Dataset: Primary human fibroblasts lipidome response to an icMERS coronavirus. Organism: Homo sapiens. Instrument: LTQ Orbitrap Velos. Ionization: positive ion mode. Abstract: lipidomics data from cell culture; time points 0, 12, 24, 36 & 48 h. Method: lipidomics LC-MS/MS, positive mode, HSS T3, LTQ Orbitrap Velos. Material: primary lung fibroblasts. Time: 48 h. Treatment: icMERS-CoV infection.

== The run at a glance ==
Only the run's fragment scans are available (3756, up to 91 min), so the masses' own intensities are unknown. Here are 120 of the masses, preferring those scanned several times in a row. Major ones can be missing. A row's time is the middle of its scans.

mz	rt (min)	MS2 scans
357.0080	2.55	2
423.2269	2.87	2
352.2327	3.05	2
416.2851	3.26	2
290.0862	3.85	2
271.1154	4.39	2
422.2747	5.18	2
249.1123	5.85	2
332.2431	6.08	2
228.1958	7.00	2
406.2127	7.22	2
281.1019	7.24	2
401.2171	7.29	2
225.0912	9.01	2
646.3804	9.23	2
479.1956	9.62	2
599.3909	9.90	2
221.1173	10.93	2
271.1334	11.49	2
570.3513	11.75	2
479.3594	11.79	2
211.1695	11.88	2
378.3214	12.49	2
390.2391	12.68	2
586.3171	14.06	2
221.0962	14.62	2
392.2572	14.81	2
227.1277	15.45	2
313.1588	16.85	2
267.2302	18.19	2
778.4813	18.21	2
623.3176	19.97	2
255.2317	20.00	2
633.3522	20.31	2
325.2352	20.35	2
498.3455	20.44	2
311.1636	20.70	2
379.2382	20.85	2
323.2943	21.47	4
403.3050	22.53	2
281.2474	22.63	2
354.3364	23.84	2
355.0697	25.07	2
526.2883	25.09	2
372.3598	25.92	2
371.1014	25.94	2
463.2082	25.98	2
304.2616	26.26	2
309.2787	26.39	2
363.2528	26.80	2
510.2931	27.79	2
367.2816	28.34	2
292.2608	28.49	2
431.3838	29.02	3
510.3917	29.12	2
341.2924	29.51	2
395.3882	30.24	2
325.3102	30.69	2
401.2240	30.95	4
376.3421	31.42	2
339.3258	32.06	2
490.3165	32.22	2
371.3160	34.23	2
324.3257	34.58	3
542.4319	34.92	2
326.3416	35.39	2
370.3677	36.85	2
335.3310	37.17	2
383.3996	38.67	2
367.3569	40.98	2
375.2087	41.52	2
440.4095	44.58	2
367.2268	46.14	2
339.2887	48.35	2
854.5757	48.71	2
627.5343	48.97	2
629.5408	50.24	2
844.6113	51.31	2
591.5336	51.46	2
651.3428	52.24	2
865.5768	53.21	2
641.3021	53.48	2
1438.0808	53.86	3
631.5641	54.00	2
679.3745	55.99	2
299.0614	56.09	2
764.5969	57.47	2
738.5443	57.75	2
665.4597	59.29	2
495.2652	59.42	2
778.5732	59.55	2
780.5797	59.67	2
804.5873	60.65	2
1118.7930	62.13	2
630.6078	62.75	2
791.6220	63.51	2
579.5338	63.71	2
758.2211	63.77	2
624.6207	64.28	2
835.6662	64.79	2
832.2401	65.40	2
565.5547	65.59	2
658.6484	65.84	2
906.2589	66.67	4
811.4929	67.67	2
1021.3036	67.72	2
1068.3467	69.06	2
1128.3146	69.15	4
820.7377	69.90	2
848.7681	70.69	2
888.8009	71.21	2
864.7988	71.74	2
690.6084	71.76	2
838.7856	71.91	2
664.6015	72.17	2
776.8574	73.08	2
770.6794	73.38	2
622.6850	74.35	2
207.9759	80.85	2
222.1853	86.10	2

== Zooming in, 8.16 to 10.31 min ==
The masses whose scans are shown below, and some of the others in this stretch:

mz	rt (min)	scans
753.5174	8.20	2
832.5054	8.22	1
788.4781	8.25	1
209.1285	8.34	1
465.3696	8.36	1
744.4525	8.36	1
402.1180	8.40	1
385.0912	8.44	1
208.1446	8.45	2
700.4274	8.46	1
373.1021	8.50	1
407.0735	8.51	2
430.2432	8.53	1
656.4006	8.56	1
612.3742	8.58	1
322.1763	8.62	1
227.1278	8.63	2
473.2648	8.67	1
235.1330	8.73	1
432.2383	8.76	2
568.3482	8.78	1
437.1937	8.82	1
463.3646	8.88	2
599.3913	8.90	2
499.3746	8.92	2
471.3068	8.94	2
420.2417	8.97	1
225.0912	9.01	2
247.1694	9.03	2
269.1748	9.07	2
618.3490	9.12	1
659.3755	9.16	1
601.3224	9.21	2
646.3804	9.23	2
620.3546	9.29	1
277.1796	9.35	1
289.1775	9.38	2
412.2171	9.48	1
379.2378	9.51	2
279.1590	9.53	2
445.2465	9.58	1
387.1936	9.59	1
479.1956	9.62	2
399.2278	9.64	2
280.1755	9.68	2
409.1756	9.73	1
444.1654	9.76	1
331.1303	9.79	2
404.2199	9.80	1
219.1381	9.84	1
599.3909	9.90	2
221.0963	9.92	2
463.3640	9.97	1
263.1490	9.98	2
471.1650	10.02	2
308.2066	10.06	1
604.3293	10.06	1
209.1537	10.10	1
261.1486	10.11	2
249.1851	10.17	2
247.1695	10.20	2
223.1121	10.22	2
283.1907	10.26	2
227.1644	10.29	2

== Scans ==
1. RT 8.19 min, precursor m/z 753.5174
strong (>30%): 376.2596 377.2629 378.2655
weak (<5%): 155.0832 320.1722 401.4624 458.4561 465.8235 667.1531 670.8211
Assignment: The ion at 377.2629 would be the monomer if this is a proton-bound dimer. Ranked ion formulas (unconfirmed): C41H74N2O8P+, score 0.22.

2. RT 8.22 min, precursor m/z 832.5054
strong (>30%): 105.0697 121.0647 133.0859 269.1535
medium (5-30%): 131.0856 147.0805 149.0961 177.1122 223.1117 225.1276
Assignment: Likely formula C42H70O15 ([M+NH4]+, ion C42H74NO15+).
Peak formulas, by exact mass: m/z 269.1535 C18H21O2+; m/z 225.1276 C16H17O+; m/z 223.1117 C16H15O+; m/z 177.1122 C8H17O4+; m/z 149.0961 C10H13O+; m/z 147.0805 C10H11O+; m/z 133.0859 C6H13O3+; m/z 131.0856 C10H11+; m/z 121.0647 C8H9O+; m/z 105.0697 C8H9+
Candidates for C42H70O15 [M+NH4]+, with the chance of each: 0.13 OCCOCCOCCOCCOCCOCCOCCOCCOCCOCCOCCOCCOCCOCCOc1ccc(CCc2ccccc2)cc1 (in silico); 0.04 CC(c1ccccc1)c1ccc(OCCOCCOCCOCCOCCOCCOCCOCCOCCOCCOCCOCCOCCOCCO)cc1 (in silico); 0.83 none of these

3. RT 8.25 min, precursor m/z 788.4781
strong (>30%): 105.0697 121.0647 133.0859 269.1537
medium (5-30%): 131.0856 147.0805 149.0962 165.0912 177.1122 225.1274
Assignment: Likely formula C40H66O14 ([M+NH4]+, ion C40H70NO14+).
Peak formulas, by exact mass: m/z 269.1537 C18H21O2+; m/z 225.1274 C16H17O+; m/z 177.1122 C8H17O4+; m/z 165.0912 C10H13O2+; m/z 149.0962 C10H13O+; m/z 147.0805 C10H11O+; m/z 133.0859 C6H13O3+; m/z 131.0856 C10H11+; m/z 121.0647 C8H9O+; m/z 105.0697 C8H9+

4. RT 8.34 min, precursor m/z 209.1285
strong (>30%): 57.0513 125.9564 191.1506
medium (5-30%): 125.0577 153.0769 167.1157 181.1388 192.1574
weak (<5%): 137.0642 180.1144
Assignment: Ion formula C11H17N2O2+; adduct and structure open. This scan alone may not settle the call. Some main peaks are unassigned, so the spectrum may be mixed.

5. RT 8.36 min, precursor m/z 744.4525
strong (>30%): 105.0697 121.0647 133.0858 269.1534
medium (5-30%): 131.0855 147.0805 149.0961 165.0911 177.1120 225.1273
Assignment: Likely formula C38H62O13 ([M+NH4]+, ion C38H66NO13+).
Peak formulas, by exact mass: m/z 269.1534 C18H21O2+; m/z 225.1273 C16H17O+; m/z 177.1120 C8H17O4+; m/z 165.0911 C10H13O2+; m/z 149.0961 C10H13O+; m/z 147.0805 C10H11O+; m/z 133.0858 C6H13O3+; m/z 131.0855 C10H11+; m/z 121.0647 C8H9O+; m/z 105.0697 C8H9+
Candidates for C38H62O13 [M+NH4]+, with the chance of each: 0.09 OCCOCCOCCOCCOCCOCCOCCOCCOCCOCCOCCOCCOc1ccc(CCc2ccccc2)cc1 (in silico); 0.04 CC(c1ccccc1)c1ccc(OCCOCCOCCOCCOCCOCCOCCOCCOCCOCCOCCOCCO)cc1 (in silico); 0.03 OCCOCCOCCOCCOCCOCCOCCOCCOCCOCCOCCOCCOc1ccccc1CCc1ccccc1 (in silico); 0.84 none of these

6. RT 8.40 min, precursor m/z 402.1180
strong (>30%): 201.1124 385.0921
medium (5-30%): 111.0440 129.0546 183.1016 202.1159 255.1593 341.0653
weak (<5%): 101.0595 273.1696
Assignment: Likely formula C20H16O8 ([M+NH4]+, ion C20H20NO8+).
Peak formulas, by exact mass: m/z 385.0921 C20H17O8+ (loss of NH3); m/z 341.0653 C18H13O7+ (loss of C2H7NO); m/z 183.1016 C10H15O3+; m/z 129.0546 C6H9O3+; m/z 111.0440 C6H7O2+; m/z 101.0595 C5H9O2+
Candidates for C20H16O8 [M+NH4]+, with the chance of each: 0.44 O=C1OCCOC(=O)c2ccc(cc2)C(=O)OCCOC(=O)c2ccc1cc2; 0.16 O=C1OCCOC(=O)c2cccc(c2)C(=O)OCCOC(=O)c2cccc1c2; 0.40 none of these

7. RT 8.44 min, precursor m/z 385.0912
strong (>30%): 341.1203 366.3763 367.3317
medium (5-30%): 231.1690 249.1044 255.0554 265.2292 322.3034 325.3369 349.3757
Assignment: Comes out with scan 6, and the two masses fit one molecule, C20H16O8, as [M+NH4]+ there and [M+H]+ here. The ion is then C20H17O8+.

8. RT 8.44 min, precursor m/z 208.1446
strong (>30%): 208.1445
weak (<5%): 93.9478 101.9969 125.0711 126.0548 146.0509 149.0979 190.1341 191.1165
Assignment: Ion formula C11H18N3O+; adduct and structure open. This scan alone may not settle the call.
Peak formulas, by exact mass: m/z 208.1445 precursor; m/z 190.1341 C11H16N3+ (loss of H2O); m/z 125.0711 C6H9N2O+ (loss of C5H9N)

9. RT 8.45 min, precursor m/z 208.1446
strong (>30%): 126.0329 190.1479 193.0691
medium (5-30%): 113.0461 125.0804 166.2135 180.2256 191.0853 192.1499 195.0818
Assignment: Ion formula C11H18N3O+; adduct and structure open. This scan alone may not settle the call. Some main peaks are unassigned, so the spectrum may be mixed.

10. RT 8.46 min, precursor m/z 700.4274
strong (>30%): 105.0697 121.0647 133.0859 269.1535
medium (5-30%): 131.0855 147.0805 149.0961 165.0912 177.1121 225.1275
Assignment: Likely formula C36H58O12 ([M+NH4]+, ion C36H62NO12+).
Peak formulas, by exact mass: m/z 269.1535 C18H21O2+; m/z 225.1275 C16H17O+; m/z 177.1121 C8H17O4+; m/z 165.0912 C10H13O2+; m/z 149.0961 C10H13O+; m/z 147.0805 C10H11O+; m/z 133.0859 C6H13O3+; m/z 131.0855 C10H11+; m/z 121.0647 C8H9O+; m/z 105.0697 C8H9+

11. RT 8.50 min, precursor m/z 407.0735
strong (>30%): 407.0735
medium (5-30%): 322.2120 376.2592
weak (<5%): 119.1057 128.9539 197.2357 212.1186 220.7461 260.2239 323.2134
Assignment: Tentative composition C20H16NaO8+. This ion alone may not settle the call.

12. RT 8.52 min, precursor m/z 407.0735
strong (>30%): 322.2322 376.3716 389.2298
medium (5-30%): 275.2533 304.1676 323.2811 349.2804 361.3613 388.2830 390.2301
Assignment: Tentative composition C20H16NaO8+. Some main peaks are unassigned, so the spectrum may be mixed.

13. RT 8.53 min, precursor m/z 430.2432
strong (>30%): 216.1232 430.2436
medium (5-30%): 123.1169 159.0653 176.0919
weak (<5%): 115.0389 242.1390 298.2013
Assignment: [M+H]+ of C21H35NO8, probably COC(=O)CCC(=O)OCCN1C(C)(C)CC(OC(=O)CCC(=O)OC)CC1(C)C.
Peak formulas, by exact mass: m/z 430.2436 precursor; m/z 242.1390 C12H20NO4+; m/z 216.1232 C10H18NO4+; m/z 176.0919 C7H14NO4+; m/z 159.0653 C7H11O4+ (piece *CCOC(=O)CCC(=O)OC); m/z 123.1169 C9H15+
Candidates for C21H35NO8 [M+H]+, with the chance of each: 0.77 COC(=O)CCC(=O)OCCN1C(C)(C)CC(OC(=O)CCC(=O)OC)CC1(C)C; 0.23 none of these

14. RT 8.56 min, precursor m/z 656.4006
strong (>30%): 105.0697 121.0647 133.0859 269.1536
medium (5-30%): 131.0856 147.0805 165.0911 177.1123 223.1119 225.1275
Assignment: Likely formula C34H54O11 ([M+NH4]+, ion C34H58NO11+).
Peak formulas, by exact mass: m/z 269.1536 C18H21O2+; m/z 225.1275 C16H17O+; m/z 223.1119 C16H15O+; m/z 177.1123 C8H17O4+; m/z 165.0911 C10H13O2+; m/z 147.0805 C10H11O+; m/z 133.0859 C6H13O3+; m/z 131.0856 C10H11+; m/z 121.0647 C8H9O+; m/z 105.0697 C8H9+
Candidates for C34H54O11 [M+NH4]+, with the chance of each: 0.08 CC(c1ccccc1)c1ccc(OCCOCCOCCOCCOCCOCCOCCOCCOCCOCCO)cc1 (in silico); 0.03 CC(c1ccccc1)c1ccccc1OCCOCCOCCOCCOCCOCCOCCOCCOCCOCCO (in silico); 0.89 none of these

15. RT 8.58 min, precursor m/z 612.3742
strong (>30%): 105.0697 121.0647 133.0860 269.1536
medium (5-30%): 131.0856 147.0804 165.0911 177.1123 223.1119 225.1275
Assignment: Likely formula C32H50O10 ([M+NH4]+, ion C32H54NO10+).
Peak formulas, by exact mass: m/z 269.1536 C18H21O2+; m/z 225.1275 C16H17O+; m/z 223.1119 C16H15O+; m/z 177.1123 C8H17O4+; m/z 165.0911 C10H13O2+; m/z 147.0804 C10H11O+; m/z 133.0860 C6H13O3+; m/z 131.0856 C10H11+; m/z 121.0647 C8H9O+; m/z 105.0697 C8H9+
Candidates for C32H50O10 [M+NH4]+, with the chance of each: 0.09 CC(c1ccccc1)c1ccc(OCCOCCOCCOCCOCCOCCOCCOCCOCCO)cc1 (in silico); 0.03 OCCOCCOCCOCCOCCOCCOCCOCCOCCOc1ccccc1CCc1ccccc1 (in silico); 0.88 none of these

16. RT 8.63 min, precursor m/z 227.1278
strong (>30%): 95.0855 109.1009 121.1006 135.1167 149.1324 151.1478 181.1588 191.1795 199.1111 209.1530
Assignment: Tentative composition C12H19O4+. This scan alone may not settle the call.

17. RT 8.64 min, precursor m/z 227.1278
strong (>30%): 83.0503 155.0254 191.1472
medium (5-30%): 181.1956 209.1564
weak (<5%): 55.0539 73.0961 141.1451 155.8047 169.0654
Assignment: Ion formula C12H19O4+; adduct and structure open. This scan alone may not settle the call. Some main peaks are unassigned, so the spectrum may be mixed.

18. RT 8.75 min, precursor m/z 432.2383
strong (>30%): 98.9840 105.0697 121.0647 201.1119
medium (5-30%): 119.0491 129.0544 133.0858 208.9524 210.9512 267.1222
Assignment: Tentative composition C25H30N5O2+.

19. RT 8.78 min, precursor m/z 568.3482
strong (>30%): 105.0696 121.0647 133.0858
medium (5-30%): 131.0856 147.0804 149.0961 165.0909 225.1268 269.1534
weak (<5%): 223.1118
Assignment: Likely formula C30H46O9 ([M+NH4]+, ion C30H50NO9+).
Peak formulas, by exact mass: m/z 269.1534 C18H21O2+; m/z 225.1268 C16H17O+; m/z 223.1118 C16H15O+; m/z 165.0909 C10H13O2+; m/z 149.0961 C10H13O+; m/z 147.0804 C10H11O+; m/z 133.0858 C6H13O3+; m/z 131.0856 C10H11+; m/z 121.0647 C8H9O+; m/z 105.0696 C8H9+
Candidates for C30H46O9 [M+NH4]+, with the chance of each: 0.10 CC(c1ccccc1)c1ccc(OCCOCCOCCOCCOCCOCCOCCOCCO)cc1 (in silico); 0.90 none of these

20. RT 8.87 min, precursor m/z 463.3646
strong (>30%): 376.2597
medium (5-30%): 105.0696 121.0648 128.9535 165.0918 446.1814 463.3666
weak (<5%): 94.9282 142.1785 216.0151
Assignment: Ranked ion formulas (unconfirmed): C26H47N4O3+, score 0.11. Low-mass fragments fit 121.0648 C8H9O+, 105.0696 C8H9+.

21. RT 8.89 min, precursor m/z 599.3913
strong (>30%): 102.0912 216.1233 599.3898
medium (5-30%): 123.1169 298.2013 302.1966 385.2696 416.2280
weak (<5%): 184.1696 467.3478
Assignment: Ranked ion formulas (unconfirmed): C31H55N2O9+, score 0.22. Neutral losses: C5H8O4 to 467.3478. Low-mass fragments fit 123.1169 C9H15+, 102.0912 C5H12NO+.

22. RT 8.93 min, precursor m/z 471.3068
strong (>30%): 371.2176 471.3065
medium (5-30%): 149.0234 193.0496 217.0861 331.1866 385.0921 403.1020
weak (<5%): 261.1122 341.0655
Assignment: Tentative composition C24H43N2O7+. This scan alone may not settle the call.
Peak formulas, by exact mass: m/z 471.3065 precursor; m/z 371.2176 C18H31N2O6+; m/z 331.1866 C15H27N2O6+; m/z 217.0861 C13H13O3+; m/z 193.0496 C10H9O4+; m/z 149.0234 C8H5O3+

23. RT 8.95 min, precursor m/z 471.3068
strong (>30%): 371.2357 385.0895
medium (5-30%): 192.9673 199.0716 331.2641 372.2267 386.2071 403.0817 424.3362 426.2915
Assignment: Tentative composition C24H43N2O7+. This scan alone may not settle the call.

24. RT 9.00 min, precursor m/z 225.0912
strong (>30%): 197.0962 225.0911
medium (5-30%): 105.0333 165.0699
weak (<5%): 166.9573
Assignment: Tentatively methyl 2-hydroxy-2,2-diphenylacetate, COC(=O)C(O)(c1ccccc1)c1ccccc1 (C15H14O3, [M+H-H2O]+).
Peak formulas, by exact mass: m/z 225.0911 precursor; m/z 197.0962 C14H13O+ (loss of CO); m/z 165.0699 C13H9+ (loss of C2H4O2); m/z 105.0333 C7H5O+
Candidates for C15H14O3 [M+H-H2O]+, with the chance of each: 0.51 methyl 2-hydroxy-2,2-diphenylacetate, COC(=O)C(O)(c1ccccc1)c1ccccc1; 0.49 none of these

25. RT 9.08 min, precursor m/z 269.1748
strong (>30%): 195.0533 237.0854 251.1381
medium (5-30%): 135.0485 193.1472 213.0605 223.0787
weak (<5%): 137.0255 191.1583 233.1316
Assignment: Ion formula C15H25O4+; adduct and structure open. This scan alone may not settle the call. Some main peaks are unassigned, so the spectrum may be mixed.

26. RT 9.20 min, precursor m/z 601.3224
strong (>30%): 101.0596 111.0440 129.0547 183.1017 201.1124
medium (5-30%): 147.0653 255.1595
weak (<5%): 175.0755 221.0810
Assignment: [M+H]+ of C30H48O12, probably (AA-BD)3 cyclic, O=C1CCCCC(=O)OCCCCOC(=O)CCCCC(=O)OCCCCOC(=O)CCCCC(=O)OCCCCO1. Class: Carboxylic acids and derivatives.
Peak formulas, by exact mass: m/z 255.1595 C14H23O4+; m/z 201.1124 C10H17O4+; m/z 183.1017 C10H15O3+; m/z 147.0653 C6H11O4+; m/z 129.0547 C6H9O3+; m/z 111.0440 C6H7O2+; m/z 101.0596 C5H9O2+
Candidates for C30H48O12 [M+H]+, with the chance of each: 0.81 (AA-BD)3 cyclic, O=C1CCCCC(=O)OCCCCOC(=O)CCCCC(=O)OCCCCOC(=O)CCCCC(=O)OCCCCO1; 0.19 none of these

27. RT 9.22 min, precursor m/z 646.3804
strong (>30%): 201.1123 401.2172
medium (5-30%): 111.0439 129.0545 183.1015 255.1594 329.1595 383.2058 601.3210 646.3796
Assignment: Tentative composition C32H56NO12+.
Peak formulas, by exact mass: m/z 646.3796 precursor; m/z 601.3210 C30H49O12+ (loss of C2H7N); m/z 401.2172 C20H33O8+; m/z 383.2058 C20H31O7+; m/z 329.1595 C16H25O7+; m/z 255.1594 C14H23O4+; m/z 201.1123 C10H17O4+; m/z 183.1015 C10H15O3+; m/z 129.0545 C6H9O3+; m/z 111.0439 C6H7O2+
Candidates for C32H52O12 [M+NH4]+, with the chance of each: 0.10 O=C1CCCCCCC(=O)OCCCCOC(=O)CCCCC(=O)OCCCCOC(=O)CCCCC(=O)OCCCCO1 (in silico); 0.90 none of these

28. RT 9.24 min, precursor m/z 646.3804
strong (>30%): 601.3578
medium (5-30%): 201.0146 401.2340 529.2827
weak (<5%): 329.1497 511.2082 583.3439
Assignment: Tentative composition C33H52N5O8+. Class: Peptidomimetics.
Peak formulas, by exact mass: m/z 601.3578 C32H49N4O7+ (loss of CH3NO); m/z 529.2827 C31H37N4O4+; m/z 201.0146 C6H5N2O6+

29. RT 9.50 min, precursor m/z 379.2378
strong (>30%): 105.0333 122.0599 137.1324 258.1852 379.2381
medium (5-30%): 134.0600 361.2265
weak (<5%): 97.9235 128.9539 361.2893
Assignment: Tentatively N-[(5-benzamido-1,3,3-trimethylcyclohexyl)methyl]benzamide, CC1(C)CC(NC(=O)c2ccccc2)CC(C)(CNC(=O)c2ccccc2)C1 (C24H30N2O2, [M+H]+). Class: Benzene and substituted derivatives.
Peak formulas, by exact mass: m/z 379.2381 precursor; m/z 361.2265 C24H29N2O+ (loss of H2O); m/z 258.1852 C17H24NO+; m/z 137.1324 C10H17+; m/z 134.0600 C8H8NO+; m/z 122.0599 C7H8NO+; m/z 105.0333 C7H5O+
Candidates for C24H30N2O2 [M+H]+, with the chance of each: 0.61 N-[(5-benzamido-1,3,3-trimethylcyclohexyl)methyl]benzamide, CC1(C)CC(NC(=O)c2ccccc2)CC(C)(CNC(=O)c2ccccc2)C1; 0.04 N-[4-(2-benzamidopropan-2-yl)-1-methylcyclohexyl]benzamide, CC1(NC(=O)c2ccccc2)CCC(C(C)(C)NC(=O)c2ccccc2)CC1; 0.35 none of these

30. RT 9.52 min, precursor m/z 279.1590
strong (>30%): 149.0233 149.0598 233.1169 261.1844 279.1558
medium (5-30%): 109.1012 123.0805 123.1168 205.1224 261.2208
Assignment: Likely formula C16H22O4 ([M+H]+, ion C16H23O4+). Class: Benzene and substituted derivatives.
Peak formulas, by exact mass: m/z 279.1558 precursor; m/z 233.1169 C14H17O3+ (loss of C2H6O); m/z 205.1224 C13H17O2+ (loss of C3H6O2); m/z 149.0598 C9H9O2+; m/z 149.0233 C8H5O3+; m/z 123.1168 C9H15+; m/z 123.0805 C8H11O+; m/z 109.1012 C8H13+

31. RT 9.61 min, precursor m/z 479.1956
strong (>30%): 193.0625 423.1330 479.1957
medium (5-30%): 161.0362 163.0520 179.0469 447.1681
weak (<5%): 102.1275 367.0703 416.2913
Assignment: Tentative composition C21H37O8P2+.
Peak formulas, by exact mass: m/z 479.1957 precursor; m/z 447.1681 C20H33O7P2+ (loss of CH4O); m/z 423.1330 C17H29O8P2+ (loss of C4H8); m/z 367.0703 C13H21O8P2+; m/z 193.0625 C7H14O4P+; m/z 179.0469 C6H12O4P+; m/z 163.0520 C6H12O3P+; m/z 161.0362 C6H10O3P+

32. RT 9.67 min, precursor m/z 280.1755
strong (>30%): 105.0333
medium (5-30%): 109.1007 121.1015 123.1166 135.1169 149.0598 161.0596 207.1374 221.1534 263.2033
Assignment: Likely formula C12H22O6 ([M+NH4]+, ion C12H26NO6+). This ion alone may not settle the call.
Peak formulas, by exact mass: m/z 149.0598 C9H9O2+; m/z 135.1169 C10H15+; m/z 123.1166 C9H15+; m/z 121.1015 C9H13+; m/z 109.1007 C8H13+; m/z 105.0333 C7H5O+

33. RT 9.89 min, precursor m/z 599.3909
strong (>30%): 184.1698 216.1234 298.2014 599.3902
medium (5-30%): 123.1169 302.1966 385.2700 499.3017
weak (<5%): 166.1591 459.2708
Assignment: Ranked ion formulas (unconfirmed): C31H55N2O9+, score 0.17. Low-mass fragments fit 166.1591 C11H20N+, 123.1169 C9H15+.

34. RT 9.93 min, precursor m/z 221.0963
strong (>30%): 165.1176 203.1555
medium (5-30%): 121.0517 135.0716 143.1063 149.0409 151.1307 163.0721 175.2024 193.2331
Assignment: Ion formula C16H13O+; adduct and structure open. This scan alone may not settle the call. Some main peaks are unassigned, so the spectrum may be mixed.

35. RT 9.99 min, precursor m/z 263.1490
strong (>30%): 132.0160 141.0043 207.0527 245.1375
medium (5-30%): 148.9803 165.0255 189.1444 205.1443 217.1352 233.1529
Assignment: Tentative composition C12H23O6+. This ion alone may not settle the call. Some main peaks are unassigned, so the spectrum may be mixed.

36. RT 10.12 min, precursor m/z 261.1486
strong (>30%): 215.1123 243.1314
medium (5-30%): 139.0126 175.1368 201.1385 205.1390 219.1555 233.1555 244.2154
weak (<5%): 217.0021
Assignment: Ion formula C16H21O3+; adduct and structure open. This scan alone may not settle the call. Some main peaks are unassigned, so the spectrum may be mixed.

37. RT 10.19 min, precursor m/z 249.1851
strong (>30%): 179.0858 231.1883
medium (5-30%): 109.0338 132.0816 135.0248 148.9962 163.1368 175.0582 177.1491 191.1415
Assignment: Ion formula C16H25O2+; adduct and structure open. This scan alone may not settle the call. Some main peaks are unassigned, so the spectrum may be mixed.

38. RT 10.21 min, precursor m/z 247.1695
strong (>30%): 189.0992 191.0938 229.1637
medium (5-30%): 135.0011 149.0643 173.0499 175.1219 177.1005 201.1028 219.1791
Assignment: Ion formula C16H23O2+; adduct and structure open. This scan alone may not settle the call. Some main peaks are unassigned, so the spectrum may be mixed.

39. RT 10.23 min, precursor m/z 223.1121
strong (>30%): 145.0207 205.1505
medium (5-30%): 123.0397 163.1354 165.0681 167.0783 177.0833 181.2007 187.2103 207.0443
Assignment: Ion formula C16H15O+; adduct and structure open. This scan alone may not settle the call. Some main peaks are unassigned, so the spectrum may be mixed.

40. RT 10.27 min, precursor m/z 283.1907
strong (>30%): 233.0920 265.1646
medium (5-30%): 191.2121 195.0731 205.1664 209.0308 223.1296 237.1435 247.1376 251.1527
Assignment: Tentative composition C16H27O4+. This scan alone may not settle the call. Some main peaks are unassigned, so the spectrum may be mixed.

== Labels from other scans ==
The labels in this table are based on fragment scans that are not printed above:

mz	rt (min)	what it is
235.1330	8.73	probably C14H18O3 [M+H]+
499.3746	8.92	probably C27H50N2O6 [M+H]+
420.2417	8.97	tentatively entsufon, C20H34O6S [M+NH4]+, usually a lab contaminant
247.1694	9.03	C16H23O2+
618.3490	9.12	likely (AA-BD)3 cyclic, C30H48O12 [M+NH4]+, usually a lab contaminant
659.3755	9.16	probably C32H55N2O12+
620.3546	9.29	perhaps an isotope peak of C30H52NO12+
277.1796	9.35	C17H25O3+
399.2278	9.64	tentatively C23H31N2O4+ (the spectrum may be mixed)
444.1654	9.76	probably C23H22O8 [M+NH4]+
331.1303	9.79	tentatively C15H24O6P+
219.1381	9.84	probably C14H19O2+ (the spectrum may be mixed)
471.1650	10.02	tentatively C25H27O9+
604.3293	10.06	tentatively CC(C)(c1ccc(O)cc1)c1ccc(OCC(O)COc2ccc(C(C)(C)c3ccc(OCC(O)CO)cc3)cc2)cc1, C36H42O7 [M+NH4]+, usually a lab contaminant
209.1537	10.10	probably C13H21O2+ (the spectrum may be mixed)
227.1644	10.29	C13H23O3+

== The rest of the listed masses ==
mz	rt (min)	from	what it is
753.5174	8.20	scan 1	no label
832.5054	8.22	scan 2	probably C42H70O15 [M+NH4]+
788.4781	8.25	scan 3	probably C40H66O14 [M+NH4]+
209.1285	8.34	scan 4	probably C11H17N2O2+ (the spectrum may be mixed)
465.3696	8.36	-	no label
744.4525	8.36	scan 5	probably C38H62O13 [M+NH4]+
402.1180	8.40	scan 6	probably C20H16O8 [M+NH4]+
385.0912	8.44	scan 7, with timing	probably [M+H]+ of the molecule that gives 402.1180 (C20H16O8)
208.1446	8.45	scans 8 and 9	probably C11H18N3O+
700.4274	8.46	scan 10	probably C36H58O12 [M+NH4]+
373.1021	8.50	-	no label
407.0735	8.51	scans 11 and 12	tentatively C20H16NaO8+
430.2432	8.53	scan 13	likely COC(=O)CCC(=O)OCCN1C(C)(C)CC(OC(=O)CCC(=O)OC)CC1(C)C, C21H35NO8 [M+H]+, usually a lab contaminant
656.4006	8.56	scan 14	probably C34H54O11 [M+NH4]+
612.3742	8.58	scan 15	probably C32H50O10 [M+NH4]+
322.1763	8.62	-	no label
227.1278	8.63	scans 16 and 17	tentatively C12H19O4+
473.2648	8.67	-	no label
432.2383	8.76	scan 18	tentatively C25H30N5O2+
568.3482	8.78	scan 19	probably C30H46O9 [M+NH4]+
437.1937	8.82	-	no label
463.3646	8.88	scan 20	no label
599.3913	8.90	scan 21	no label
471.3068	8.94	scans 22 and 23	tentatively C24H43N2O7+
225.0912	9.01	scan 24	tentatively methyl 2-hydroxy-2,2-diphenylacetate, C15H14O3 [M+H-H2O]+
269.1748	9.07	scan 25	probably C15H25O4+ (the spectrum may be mixed)
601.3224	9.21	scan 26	likely (AA-BD)3 cyclic, C30H48O12 [M+H]+, usually a lab contaminant
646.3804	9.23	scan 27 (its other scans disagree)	tentatively C32H56NO12+
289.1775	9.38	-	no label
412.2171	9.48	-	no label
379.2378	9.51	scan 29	tentatively N-[(5-benzamido-1,3,3-trimethylcyclohexyl)methyl]benzamide, C24H30N2O2 [M+H]+, usually a lab contaminant
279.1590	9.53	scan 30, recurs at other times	probably C16H22O4 [M+H]+ (perhaps background, or a peak's tail)
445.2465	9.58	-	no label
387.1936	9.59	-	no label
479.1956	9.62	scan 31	tentatively C21H37O8P2+
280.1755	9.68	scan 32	probably C12H22O6 [M+NH4]+
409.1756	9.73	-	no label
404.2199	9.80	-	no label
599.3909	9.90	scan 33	no label
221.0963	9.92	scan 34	probably C16H13O+ (the spectrum may be mixed)
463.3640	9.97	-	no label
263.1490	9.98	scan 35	tentatively C12H23O6+ (the spectrum may be mixed)
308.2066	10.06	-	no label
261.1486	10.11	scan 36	probably C16H21O3+ (the spectrum may be mixed)
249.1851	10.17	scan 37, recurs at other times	probably C16H25O2+ (the spectrum may be mixed) (perhaps background, or a peak's tail)
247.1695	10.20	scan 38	probably C16H23O2+ (the spectrum may be mixed)
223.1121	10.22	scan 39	probably C16H15O+ (the spectrum may be mixed)
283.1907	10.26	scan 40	tentatively C16H27O4+ (the spectrum may be mixed)

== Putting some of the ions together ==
- At 8.40 min, 2 masses probably come from one molecule, C20H16O8: 402.1180 [M+NH4]+ and 385.0912 [M+H]+.